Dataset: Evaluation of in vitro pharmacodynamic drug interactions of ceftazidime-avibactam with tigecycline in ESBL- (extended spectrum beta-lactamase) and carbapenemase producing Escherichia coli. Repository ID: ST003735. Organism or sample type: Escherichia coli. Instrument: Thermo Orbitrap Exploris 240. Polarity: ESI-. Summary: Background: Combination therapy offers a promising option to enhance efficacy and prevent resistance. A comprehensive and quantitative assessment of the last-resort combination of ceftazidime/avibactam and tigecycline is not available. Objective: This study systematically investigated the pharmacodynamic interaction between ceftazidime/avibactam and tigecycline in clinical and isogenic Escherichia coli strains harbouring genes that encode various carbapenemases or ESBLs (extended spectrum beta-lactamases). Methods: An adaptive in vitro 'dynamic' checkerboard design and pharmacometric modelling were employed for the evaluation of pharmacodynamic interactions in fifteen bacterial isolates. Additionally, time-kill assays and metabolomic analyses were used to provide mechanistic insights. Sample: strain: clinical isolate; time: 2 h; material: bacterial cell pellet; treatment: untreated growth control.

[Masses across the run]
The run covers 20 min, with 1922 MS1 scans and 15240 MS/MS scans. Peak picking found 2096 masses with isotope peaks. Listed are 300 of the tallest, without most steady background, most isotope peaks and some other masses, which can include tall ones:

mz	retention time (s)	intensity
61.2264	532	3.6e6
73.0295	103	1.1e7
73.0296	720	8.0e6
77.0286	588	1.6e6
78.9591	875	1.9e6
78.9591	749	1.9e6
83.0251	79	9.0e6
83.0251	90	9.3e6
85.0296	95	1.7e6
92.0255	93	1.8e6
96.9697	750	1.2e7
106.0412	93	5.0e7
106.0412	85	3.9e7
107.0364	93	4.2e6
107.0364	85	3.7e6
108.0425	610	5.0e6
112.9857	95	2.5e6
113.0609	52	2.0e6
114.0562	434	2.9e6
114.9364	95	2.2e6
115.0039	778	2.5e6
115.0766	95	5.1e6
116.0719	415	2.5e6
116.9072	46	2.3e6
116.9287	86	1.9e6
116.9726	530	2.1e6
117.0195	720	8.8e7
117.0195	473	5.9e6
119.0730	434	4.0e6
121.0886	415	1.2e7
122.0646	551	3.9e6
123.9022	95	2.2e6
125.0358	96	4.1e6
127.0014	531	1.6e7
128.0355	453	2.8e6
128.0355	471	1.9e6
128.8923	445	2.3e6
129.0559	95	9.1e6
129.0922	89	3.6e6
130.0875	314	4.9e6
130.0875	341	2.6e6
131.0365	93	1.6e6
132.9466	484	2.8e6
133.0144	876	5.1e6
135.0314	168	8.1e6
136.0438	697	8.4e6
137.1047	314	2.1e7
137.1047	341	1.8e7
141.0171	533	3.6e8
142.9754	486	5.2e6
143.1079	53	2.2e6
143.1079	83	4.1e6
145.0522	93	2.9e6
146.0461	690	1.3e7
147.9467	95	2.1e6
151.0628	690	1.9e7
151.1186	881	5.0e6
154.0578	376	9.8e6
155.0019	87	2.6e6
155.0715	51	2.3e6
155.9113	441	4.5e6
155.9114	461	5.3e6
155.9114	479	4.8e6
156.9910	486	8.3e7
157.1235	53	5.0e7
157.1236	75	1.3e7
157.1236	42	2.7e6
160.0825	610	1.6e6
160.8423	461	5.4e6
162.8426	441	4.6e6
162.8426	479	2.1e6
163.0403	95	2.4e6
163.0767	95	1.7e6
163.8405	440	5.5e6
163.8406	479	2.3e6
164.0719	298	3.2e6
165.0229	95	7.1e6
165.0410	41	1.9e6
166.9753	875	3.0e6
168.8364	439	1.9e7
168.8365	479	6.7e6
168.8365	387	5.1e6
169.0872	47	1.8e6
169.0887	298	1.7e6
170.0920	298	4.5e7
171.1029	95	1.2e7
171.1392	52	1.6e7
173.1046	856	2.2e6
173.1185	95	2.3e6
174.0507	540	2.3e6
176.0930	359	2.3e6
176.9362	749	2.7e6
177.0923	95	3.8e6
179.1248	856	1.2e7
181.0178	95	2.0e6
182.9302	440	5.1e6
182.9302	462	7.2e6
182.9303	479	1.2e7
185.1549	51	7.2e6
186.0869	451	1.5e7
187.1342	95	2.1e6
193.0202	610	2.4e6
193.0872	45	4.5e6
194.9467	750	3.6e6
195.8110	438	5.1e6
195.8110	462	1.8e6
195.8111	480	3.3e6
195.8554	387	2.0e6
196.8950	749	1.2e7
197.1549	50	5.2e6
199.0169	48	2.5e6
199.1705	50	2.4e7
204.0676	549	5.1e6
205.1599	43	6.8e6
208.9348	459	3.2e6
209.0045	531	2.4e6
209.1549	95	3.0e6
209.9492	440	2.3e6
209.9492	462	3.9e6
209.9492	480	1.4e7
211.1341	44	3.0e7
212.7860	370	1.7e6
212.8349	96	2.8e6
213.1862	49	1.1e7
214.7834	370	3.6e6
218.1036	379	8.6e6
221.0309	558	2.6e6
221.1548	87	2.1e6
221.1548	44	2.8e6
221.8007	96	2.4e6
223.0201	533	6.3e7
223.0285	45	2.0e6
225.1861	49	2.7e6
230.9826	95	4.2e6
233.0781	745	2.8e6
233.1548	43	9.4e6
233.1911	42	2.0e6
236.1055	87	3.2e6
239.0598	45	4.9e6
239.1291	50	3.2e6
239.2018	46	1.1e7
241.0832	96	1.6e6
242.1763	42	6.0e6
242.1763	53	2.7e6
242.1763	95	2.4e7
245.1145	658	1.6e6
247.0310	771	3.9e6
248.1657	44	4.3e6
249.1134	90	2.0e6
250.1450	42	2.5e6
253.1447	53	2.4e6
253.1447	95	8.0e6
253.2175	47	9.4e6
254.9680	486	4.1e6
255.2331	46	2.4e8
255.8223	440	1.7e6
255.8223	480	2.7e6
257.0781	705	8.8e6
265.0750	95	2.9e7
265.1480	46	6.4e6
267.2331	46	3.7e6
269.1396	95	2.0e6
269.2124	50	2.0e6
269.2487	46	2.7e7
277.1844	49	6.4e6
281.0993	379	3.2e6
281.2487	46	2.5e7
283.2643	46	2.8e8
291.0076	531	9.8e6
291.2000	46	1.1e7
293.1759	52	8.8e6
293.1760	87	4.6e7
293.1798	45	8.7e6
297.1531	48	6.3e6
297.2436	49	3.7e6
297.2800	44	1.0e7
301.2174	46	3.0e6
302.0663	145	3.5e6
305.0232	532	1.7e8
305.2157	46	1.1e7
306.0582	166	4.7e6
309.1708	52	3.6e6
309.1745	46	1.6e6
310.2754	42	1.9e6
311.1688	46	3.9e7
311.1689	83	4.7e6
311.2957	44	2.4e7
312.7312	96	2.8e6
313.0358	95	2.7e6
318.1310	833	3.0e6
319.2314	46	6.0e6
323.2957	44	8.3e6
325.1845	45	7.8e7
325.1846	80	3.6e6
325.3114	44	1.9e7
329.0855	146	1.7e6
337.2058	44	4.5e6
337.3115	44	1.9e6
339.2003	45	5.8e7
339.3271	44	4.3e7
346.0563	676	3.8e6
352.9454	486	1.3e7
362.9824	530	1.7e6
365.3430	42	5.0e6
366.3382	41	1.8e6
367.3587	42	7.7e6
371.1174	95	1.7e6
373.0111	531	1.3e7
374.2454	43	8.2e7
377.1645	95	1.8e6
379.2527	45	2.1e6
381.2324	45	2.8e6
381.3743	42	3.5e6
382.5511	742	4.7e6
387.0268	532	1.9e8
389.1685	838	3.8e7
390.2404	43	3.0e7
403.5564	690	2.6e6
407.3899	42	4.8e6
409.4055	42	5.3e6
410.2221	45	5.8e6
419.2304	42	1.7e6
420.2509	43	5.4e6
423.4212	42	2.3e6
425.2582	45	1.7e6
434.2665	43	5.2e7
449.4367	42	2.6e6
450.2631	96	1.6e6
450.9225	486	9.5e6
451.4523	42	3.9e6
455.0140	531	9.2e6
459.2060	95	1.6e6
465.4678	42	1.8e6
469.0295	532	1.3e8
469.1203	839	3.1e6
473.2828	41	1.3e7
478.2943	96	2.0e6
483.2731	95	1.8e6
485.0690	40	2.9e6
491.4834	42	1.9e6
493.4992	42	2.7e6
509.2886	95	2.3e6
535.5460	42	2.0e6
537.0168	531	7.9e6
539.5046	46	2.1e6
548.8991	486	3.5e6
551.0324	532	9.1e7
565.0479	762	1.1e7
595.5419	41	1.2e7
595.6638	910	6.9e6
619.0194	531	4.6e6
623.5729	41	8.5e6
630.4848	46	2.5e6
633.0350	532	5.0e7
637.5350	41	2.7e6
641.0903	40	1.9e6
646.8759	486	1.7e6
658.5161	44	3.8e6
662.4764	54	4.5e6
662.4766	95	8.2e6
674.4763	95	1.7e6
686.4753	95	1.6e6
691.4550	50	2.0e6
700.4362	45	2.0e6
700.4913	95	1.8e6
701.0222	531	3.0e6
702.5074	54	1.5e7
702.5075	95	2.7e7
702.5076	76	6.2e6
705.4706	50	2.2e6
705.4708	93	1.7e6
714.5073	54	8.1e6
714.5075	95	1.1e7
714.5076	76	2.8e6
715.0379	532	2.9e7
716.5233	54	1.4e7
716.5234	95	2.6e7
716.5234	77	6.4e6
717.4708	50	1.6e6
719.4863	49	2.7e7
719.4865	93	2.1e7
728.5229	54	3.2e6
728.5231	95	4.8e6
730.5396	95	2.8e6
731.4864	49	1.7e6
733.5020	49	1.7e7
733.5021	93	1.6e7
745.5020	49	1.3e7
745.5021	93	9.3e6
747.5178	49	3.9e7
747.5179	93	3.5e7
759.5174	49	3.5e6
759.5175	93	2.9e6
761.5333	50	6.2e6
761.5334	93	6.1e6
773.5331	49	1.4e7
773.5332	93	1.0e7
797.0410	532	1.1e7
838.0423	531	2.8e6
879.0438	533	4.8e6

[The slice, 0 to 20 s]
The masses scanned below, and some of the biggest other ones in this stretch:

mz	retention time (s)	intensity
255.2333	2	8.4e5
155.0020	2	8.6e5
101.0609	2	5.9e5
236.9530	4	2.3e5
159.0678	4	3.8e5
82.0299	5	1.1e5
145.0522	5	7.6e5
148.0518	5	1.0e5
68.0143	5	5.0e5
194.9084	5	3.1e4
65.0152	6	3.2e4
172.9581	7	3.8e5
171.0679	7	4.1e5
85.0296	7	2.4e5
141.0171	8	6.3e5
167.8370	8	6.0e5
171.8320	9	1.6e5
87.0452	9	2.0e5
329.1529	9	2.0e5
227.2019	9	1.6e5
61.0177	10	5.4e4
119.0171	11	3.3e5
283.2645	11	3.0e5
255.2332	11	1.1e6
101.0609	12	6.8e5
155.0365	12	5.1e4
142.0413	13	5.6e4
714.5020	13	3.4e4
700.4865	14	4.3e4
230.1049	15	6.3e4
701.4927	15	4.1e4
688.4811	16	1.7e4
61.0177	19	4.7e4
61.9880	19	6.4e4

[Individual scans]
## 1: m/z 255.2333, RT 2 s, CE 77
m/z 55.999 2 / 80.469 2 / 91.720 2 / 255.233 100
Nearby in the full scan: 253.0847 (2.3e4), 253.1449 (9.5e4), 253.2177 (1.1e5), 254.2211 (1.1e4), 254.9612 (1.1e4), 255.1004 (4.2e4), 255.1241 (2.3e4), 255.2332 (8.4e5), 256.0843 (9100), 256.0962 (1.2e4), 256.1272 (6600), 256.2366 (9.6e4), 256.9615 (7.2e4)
Composition C16H31O2-; not identified further. This scan alone may not settle the call.

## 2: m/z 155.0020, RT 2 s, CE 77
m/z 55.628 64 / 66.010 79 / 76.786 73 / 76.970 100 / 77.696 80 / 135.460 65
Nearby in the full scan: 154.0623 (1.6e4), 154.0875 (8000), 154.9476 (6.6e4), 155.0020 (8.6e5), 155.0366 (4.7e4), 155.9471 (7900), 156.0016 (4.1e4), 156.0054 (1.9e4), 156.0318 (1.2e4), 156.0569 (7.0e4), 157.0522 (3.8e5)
Tentative composition C3H7O5S-. This scan alone may not settle the call.

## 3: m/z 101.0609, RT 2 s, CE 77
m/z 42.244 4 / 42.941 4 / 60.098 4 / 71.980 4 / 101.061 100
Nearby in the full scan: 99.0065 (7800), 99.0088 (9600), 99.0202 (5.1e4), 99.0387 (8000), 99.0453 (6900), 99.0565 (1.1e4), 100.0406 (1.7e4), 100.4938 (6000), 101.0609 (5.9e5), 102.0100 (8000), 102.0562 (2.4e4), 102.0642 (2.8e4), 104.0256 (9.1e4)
Composition C5H9O2-; not identified further. This scan alone may not settle the call.

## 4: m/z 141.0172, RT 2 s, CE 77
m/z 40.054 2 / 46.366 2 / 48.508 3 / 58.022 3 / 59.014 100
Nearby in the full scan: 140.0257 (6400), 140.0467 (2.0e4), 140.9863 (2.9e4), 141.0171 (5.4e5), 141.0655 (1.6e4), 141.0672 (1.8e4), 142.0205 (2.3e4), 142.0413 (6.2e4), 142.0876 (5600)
Tentative composition C4H4F3O2-.
Ranked candidates for C4H5F3O2 [M-H]-: CCOC(=O)C(F)(F)F: 0.27; not listed: 0.73
Annotated peaks: 59.014 C2H3O2- (loss of C2HF3)

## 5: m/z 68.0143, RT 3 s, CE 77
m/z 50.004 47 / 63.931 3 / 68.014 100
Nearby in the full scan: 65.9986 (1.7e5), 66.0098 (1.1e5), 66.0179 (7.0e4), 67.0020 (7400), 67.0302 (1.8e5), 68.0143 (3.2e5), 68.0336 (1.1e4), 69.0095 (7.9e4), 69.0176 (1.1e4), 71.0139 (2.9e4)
Likely formula C3H3NO ([M-H]-, ion C3H2NO-).
Annotated peaks: 68.014 C3H2NO- (precursor); 50.004 C3N- (loss of H2O)

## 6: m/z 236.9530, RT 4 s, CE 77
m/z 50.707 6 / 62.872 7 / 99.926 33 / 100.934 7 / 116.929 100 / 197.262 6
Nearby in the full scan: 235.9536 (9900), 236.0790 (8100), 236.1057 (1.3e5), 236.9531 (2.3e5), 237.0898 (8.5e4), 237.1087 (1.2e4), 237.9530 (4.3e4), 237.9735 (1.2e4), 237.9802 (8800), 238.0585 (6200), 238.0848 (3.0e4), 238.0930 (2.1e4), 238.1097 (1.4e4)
Reads as inorganic or metal-containing ion. This scan alone may not settle the call.

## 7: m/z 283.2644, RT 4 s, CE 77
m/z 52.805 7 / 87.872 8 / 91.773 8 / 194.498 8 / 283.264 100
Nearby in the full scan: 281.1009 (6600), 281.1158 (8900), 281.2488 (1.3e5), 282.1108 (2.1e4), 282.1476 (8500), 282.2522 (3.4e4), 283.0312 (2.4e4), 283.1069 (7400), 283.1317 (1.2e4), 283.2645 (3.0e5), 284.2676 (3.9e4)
Composition C18H35O2-; not identified further. This scan alone may not settle the call.

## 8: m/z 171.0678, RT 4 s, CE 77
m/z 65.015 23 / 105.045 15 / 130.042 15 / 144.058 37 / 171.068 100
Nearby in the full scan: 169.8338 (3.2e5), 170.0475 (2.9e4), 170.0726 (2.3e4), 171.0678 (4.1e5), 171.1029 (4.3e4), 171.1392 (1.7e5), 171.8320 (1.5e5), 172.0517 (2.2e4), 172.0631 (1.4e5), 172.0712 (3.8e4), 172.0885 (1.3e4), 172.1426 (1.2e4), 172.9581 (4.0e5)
Composition C9H7N4-; not identified further. This scan alone may not settle the call.
Annotated peaks: 171.068 C9H7N4- (precursor); 144.058 C8H6N3- (loss of HCN); 130.042 C7H4N3- (loss of C2H3N); 105.045 C6H5N2- (loss of C3H2N2); 65.015 C3HN2-

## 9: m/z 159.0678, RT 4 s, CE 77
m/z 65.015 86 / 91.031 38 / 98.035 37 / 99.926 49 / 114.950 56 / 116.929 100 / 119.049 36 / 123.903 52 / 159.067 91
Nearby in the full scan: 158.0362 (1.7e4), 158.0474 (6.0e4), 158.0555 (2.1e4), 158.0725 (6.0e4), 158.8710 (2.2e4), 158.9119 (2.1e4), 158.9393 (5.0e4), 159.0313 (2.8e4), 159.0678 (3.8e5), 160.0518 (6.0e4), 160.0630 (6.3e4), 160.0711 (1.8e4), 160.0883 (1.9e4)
Reads as inorganic or metal-containing ion.

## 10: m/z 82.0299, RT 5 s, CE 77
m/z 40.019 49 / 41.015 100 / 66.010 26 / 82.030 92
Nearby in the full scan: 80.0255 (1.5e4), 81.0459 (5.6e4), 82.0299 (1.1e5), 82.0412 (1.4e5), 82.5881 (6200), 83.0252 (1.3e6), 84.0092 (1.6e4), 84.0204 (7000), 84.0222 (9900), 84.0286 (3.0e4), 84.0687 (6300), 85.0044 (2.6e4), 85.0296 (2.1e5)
Composition C4H4NO-; not identified further. Possibly formed in the source. The spectrum may be mixed.

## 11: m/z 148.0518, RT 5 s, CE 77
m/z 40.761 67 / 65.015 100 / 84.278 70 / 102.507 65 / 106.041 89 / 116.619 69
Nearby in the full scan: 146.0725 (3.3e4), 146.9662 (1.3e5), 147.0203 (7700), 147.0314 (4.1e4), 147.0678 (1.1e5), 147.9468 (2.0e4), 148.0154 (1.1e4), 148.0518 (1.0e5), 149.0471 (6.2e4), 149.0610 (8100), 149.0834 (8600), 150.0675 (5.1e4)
Likely formula C7H7N3O ([M-H]-, ion C7H6N3O-). Much of the strong signal is not assigned to this ion.

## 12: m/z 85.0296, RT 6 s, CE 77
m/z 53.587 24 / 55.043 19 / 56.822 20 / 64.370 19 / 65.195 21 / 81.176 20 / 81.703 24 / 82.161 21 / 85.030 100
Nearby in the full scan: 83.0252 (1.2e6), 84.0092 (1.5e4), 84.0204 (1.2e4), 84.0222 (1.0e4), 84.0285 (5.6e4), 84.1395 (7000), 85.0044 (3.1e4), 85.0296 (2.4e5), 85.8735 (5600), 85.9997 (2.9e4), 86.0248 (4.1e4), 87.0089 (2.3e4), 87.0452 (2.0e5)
Composition C4H5O2-; not identified further. This scan alone may not settle the call. Much of the strong signal is not assigned to this ion.

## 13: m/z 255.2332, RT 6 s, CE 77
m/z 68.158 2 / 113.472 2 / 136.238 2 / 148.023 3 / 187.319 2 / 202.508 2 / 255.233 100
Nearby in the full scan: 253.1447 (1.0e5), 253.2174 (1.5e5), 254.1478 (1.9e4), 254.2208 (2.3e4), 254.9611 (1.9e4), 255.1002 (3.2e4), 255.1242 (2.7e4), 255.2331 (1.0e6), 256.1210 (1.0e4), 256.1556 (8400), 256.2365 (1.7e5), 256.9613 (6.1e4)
Composition C16H31O2-; not identified further. This scan alone may not settle the call.

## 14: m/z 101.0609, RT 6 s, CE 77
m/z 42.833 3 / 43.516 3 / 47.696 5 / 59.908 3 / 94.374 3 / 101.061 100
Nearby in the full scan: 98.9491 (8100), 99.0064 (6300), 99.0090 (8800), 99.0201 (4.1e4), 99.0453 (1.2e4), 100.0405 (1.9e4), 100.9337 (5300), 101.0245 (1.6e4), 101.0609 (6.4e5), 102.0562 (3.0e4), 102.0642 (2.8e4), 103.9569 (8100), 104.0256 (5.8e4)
Tentative composition C5H9O2-. This scan alone may not settle the call.

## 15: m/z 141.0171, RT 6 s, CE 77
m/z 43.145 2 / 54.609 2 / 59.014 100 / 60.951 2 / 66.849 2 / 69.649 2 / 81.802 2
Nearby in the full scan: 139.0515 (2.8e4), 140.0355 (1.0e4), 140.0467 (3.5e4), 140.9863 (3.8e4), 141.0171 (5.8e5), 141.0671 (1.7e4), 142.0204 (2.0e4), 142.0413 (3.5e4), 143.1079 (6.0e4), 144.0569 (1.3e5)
Tentative composition C4H6NaO4-. This ion alone may not settle the call.
Annotated peaks: 59.014 C2H3O2- (loss of C2H3NaO2)

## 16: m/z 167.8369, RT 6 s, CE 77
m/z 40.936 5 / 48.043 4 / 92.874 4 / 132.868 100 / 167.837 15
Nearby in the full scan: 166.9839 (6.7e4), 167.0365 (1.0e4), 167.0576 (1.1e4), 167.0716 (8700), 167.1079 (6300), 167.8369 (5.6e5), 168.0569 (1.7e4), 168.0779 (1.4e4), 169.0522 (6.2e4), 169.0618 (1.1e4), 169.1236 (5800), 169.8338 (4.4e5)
Reads as inorganic or metal-containing ion.

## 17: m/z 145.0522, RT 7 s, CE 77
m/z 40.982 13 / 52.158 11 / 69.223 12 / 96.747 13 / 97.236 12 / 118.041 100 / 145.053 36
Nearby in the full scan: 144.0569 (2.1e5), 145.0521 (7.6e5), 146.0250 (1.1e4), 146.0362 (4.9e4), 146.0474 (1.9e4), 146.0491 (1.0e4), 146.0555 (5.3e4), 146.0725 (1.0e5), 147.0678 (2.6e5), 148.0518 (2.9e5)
Likely formula C7H6N4 ([M-H]-, ion C7H5N4-). This scan alone may not settle the call.
Ranked candidates for C7H6N4 [M-H]-: pyrido[2,3-d]pyrimidin-4-amine, Nc1ncnc2ncccc12: 0.12; not listed: 0.88
Annotated peaks: 145.053 C7H5N4- (precursor); 118.041 C6H4N3- (loss of HCN)

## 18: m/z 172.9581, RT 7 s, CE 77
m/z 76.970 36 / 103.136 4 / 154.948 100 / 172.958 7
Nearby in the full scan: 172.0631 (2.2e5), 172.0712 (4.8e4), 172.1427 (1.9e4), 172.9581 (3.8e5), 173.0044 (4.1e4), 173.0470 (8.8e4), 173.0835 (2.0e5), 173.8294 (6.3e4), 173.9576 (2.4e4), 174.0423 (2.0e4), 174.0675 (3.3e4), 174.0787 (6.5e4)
Composition C2H5O5S2-; not identified further. This scan alone may not settle the call.
Annotated peaks: 172.958 C2H5O5S2- (precursor); 154.948 C2H3O4S2- (loss of H2O); 76.970 CHO2S- (loss of CH4O3S)

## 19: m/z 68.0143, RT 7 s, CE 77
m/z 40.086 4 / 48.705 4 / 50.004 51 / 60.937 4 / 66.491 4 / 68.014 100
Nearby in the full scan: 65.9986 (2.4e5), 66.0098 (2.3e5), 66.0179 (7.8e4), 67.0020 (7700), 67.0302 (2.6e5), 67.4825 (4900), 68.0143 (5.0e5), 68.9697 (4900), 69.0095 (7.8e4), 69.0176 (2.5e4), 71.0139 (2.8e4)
Likely formula C3H3NO ([M-H]-, ion C3H2NO-).
Annotated peaks: 68.014 C3H2NO- (precursor); 50.004 C3N- (loss of H2O)

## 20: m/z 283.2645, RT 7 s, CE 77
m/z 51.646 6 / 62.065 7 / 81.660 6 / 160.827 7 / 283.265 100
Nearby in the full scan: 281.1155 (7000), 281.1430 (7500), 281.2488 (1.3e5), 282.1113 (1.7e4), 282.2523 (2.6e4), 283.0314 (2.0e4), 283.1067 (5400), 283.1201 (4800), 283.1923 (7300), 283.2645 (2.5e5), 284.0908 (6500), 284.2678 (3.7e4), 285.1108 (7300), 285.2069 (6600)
Composition C18H35O2-; not identified further. This scan alone may not settle the call.

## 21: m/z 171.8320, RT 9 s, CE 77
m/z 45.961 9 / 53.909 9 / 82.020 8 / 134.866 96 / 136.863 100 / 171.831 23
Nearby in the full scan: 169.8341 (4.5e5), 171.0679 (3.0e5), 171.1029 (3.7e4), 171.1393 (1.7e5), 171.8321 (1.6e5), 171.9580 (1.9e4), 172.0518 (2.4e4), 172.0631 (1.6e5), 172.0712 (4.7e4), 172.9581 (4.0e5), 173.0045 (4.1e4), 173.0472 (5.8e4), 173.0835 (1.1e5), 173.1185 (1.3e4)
Reads as inorganic or metal-containing ion. The spectrum may be mixed.

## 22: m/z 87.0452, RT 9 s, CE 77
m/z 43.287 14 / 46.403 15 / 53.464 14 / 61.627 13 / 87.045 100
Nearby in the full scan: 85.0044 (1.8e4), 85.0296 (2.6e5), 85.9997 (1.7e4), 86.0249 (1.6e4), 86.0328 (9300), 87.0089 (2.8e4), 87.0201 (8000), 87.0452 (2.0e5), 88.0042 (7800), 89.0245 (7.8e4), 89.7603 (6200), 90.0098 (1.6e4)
Tentative composition C4H7O2-. This scan alone may not settle the call.

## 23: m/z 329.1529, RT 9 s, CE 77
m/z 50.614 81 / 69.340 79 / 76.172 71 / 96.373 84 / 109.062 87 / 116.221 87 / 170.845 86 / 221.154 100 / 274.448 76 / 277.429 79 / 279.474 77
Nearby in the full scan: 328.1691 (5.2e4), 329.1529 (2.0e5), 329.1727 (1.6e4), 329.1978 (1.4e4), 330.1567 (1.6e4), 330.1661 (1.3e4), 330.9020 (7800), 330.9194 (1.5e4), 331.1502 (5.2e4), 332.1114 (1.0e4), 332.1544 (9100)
Composition C17H26ClO4-; not identified further. This ion alone may not settle the call. Much of the strong signal is not assigned to this ion.

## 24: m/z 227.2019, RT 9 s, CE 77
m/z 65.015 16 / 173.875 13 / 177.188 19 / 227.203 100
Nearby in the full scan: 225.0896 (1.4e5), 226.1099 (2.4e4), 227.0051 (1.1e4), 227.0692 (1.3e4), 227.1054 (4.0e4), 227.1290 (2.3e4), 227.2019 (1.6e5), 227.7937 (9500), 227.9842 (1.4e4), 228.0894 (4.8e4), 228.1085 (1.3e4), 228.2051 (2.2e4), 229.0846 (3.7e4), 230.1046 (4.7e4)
Composition C14H27O2-; not identified further.

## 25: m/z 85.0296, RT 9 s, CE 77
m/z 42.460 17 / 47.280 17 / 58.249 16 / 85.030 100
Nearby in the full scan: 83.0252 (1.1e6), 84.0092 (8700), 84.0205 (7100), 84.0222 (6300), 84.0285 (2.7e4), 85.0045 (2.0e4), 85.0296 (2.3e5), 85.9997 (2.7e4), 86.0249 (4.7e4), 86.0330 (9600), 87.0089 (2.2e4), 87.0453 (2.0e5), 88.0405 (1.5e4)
Composition C4H5O2-; not identified further. This scan alone may not settle the call.

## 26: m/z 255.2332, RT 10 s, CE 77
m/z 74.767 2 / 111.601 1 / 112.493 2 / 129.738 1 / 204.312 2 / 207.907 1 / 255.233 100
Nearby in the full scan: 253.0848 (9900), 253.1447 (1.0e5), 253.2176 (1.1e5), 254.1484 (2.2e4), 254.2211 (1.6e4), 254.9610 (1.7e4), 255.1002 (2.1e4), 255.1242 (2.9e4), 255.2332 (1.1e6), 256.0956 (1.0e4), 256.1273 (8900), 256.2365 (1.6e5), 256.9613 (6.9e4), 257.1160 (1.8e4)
Composition C16H31O2-; not identified further. This scan alone may not settle the call.

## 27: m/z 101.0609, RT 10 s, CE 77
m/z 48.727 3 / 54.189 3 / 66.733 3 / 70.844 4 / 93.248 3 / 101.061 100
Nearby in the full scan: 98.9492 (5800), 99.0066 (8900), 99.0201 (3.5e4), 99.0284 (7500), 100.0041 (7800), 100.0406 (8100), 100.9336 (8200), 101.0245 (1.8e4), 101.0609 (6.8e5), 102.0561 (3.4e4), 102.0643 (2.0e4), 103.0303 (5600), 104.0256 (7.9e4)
Composition C5H9O2-; not identified further. This scan alone may not settle the call.

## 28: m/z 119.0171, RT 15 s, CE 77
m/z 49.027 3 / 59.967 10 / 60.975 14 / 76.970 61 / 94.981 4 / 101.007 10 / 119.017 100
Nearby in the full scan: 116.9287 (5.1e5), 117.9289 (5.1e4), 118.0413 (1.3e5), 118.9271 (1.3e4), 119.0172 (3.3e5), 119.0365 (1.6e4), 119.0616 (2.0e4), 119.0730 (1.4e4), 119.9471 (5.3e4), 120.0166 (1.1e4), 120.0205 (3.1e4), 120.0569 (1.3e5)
Tentative composition C4H7O2S-. Likely class: Sulfonyls.
Annotated peaks: 119.017 C4H7O2S- (precursor); 101.007 C4H5OS- (loss of H2O); 76.970 CHO2S- (loss of C3H6); 60.975 CHOS- (loss of C3H6O)

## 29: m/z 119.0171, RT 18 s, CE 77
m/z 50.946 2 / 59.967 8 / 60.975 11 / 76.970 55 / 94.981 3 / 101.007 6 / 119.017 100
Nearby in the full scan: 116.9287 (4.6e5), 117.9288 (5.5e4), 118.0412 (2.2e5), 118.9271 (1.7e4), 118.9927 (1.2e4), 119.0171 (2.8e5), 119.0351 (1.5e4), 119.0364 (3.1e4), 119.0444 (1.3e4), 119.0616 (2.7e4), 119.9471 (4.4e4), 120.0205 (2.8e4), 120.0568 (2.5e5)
Tentative composition C4H7O2S-. Likely class: Sulfonyls.
Annotated peaks: 119.017 C4H7O2S- (precursor); 101.007 C4H5OS- (loss of H2O); 76.970 CHO2S- (loss of C3H6); 60.975 CHOS- (loss of C3H6O)

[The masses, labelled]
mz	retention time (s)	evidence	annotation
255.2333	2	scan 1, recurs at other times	probably C16H31O2- (perhaps background, or a peak's tail)
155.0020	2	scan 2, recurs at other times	tentatively C3H7O5S- (perhaps background, or a peak's tail)
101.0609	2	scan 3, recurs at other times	probably C5H9O2- (perhaps background, or a peak's tail)
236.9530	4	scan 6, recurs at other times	probably an inorganic or metal-containing ion (perhaps background, or a peak's tail)
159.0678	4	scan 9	probably an inorganic or metal-containing ion
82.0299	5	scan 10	probably C4H4NO- (the spectrum may be mixed)
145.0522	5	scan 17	probably C7H6N4 [M-H]-
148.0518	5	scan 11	probably C7H7N3O [M-H]- (the spectrum may be mixed)
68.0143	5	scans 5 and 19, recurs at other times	probably C3H3NO [M-H]- (perhaps background, or a peak's tail)
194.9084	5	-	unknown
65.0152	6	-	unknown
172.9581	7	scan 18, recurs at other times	probably C2H5O5S2- (perhaps background, or a peak's tail)
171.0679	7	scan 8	probably C9H7N4-
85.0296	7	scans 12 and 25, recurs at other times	probably C4H5O2- (the spectrum may be mixed) (perhaps background, or a peak's tail)
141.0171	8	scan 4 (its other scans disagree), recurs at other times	tentatively C4H4F3O2- (perhaps background, or a peak's tail)
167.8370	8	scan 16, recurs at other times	probably an inorganic or metal-containing ion (perhaps background, or a peak's tail)
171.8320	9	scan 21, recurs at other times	probably an inorganic or metal-containing ion (perhaps background, or a peak's tail)
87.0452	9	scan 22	tentatively C4H7O2-
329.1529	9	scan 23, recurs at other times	probably C17H26ClO4- (the spectrum may be mixed) (perhaps background, or a peak's tail)
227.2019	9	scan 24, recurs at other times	probably C14H27O2- (perhaps background, or a peak's tail)
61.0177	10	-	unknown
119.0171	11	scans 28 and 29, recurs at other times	tentatively C4H7O2S- (perhaps background, or a peak's tail)
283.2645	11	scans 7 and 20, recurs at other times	probably C18H35O2- (perhaps background, or a peak's tail)
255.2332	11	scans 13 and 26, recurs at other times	probably C16H31O2- (perhaps background, or a peak's tail)
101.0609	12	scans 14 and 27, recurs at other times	tentatively C5H9O2- (perhaps background, or a peak's tail)
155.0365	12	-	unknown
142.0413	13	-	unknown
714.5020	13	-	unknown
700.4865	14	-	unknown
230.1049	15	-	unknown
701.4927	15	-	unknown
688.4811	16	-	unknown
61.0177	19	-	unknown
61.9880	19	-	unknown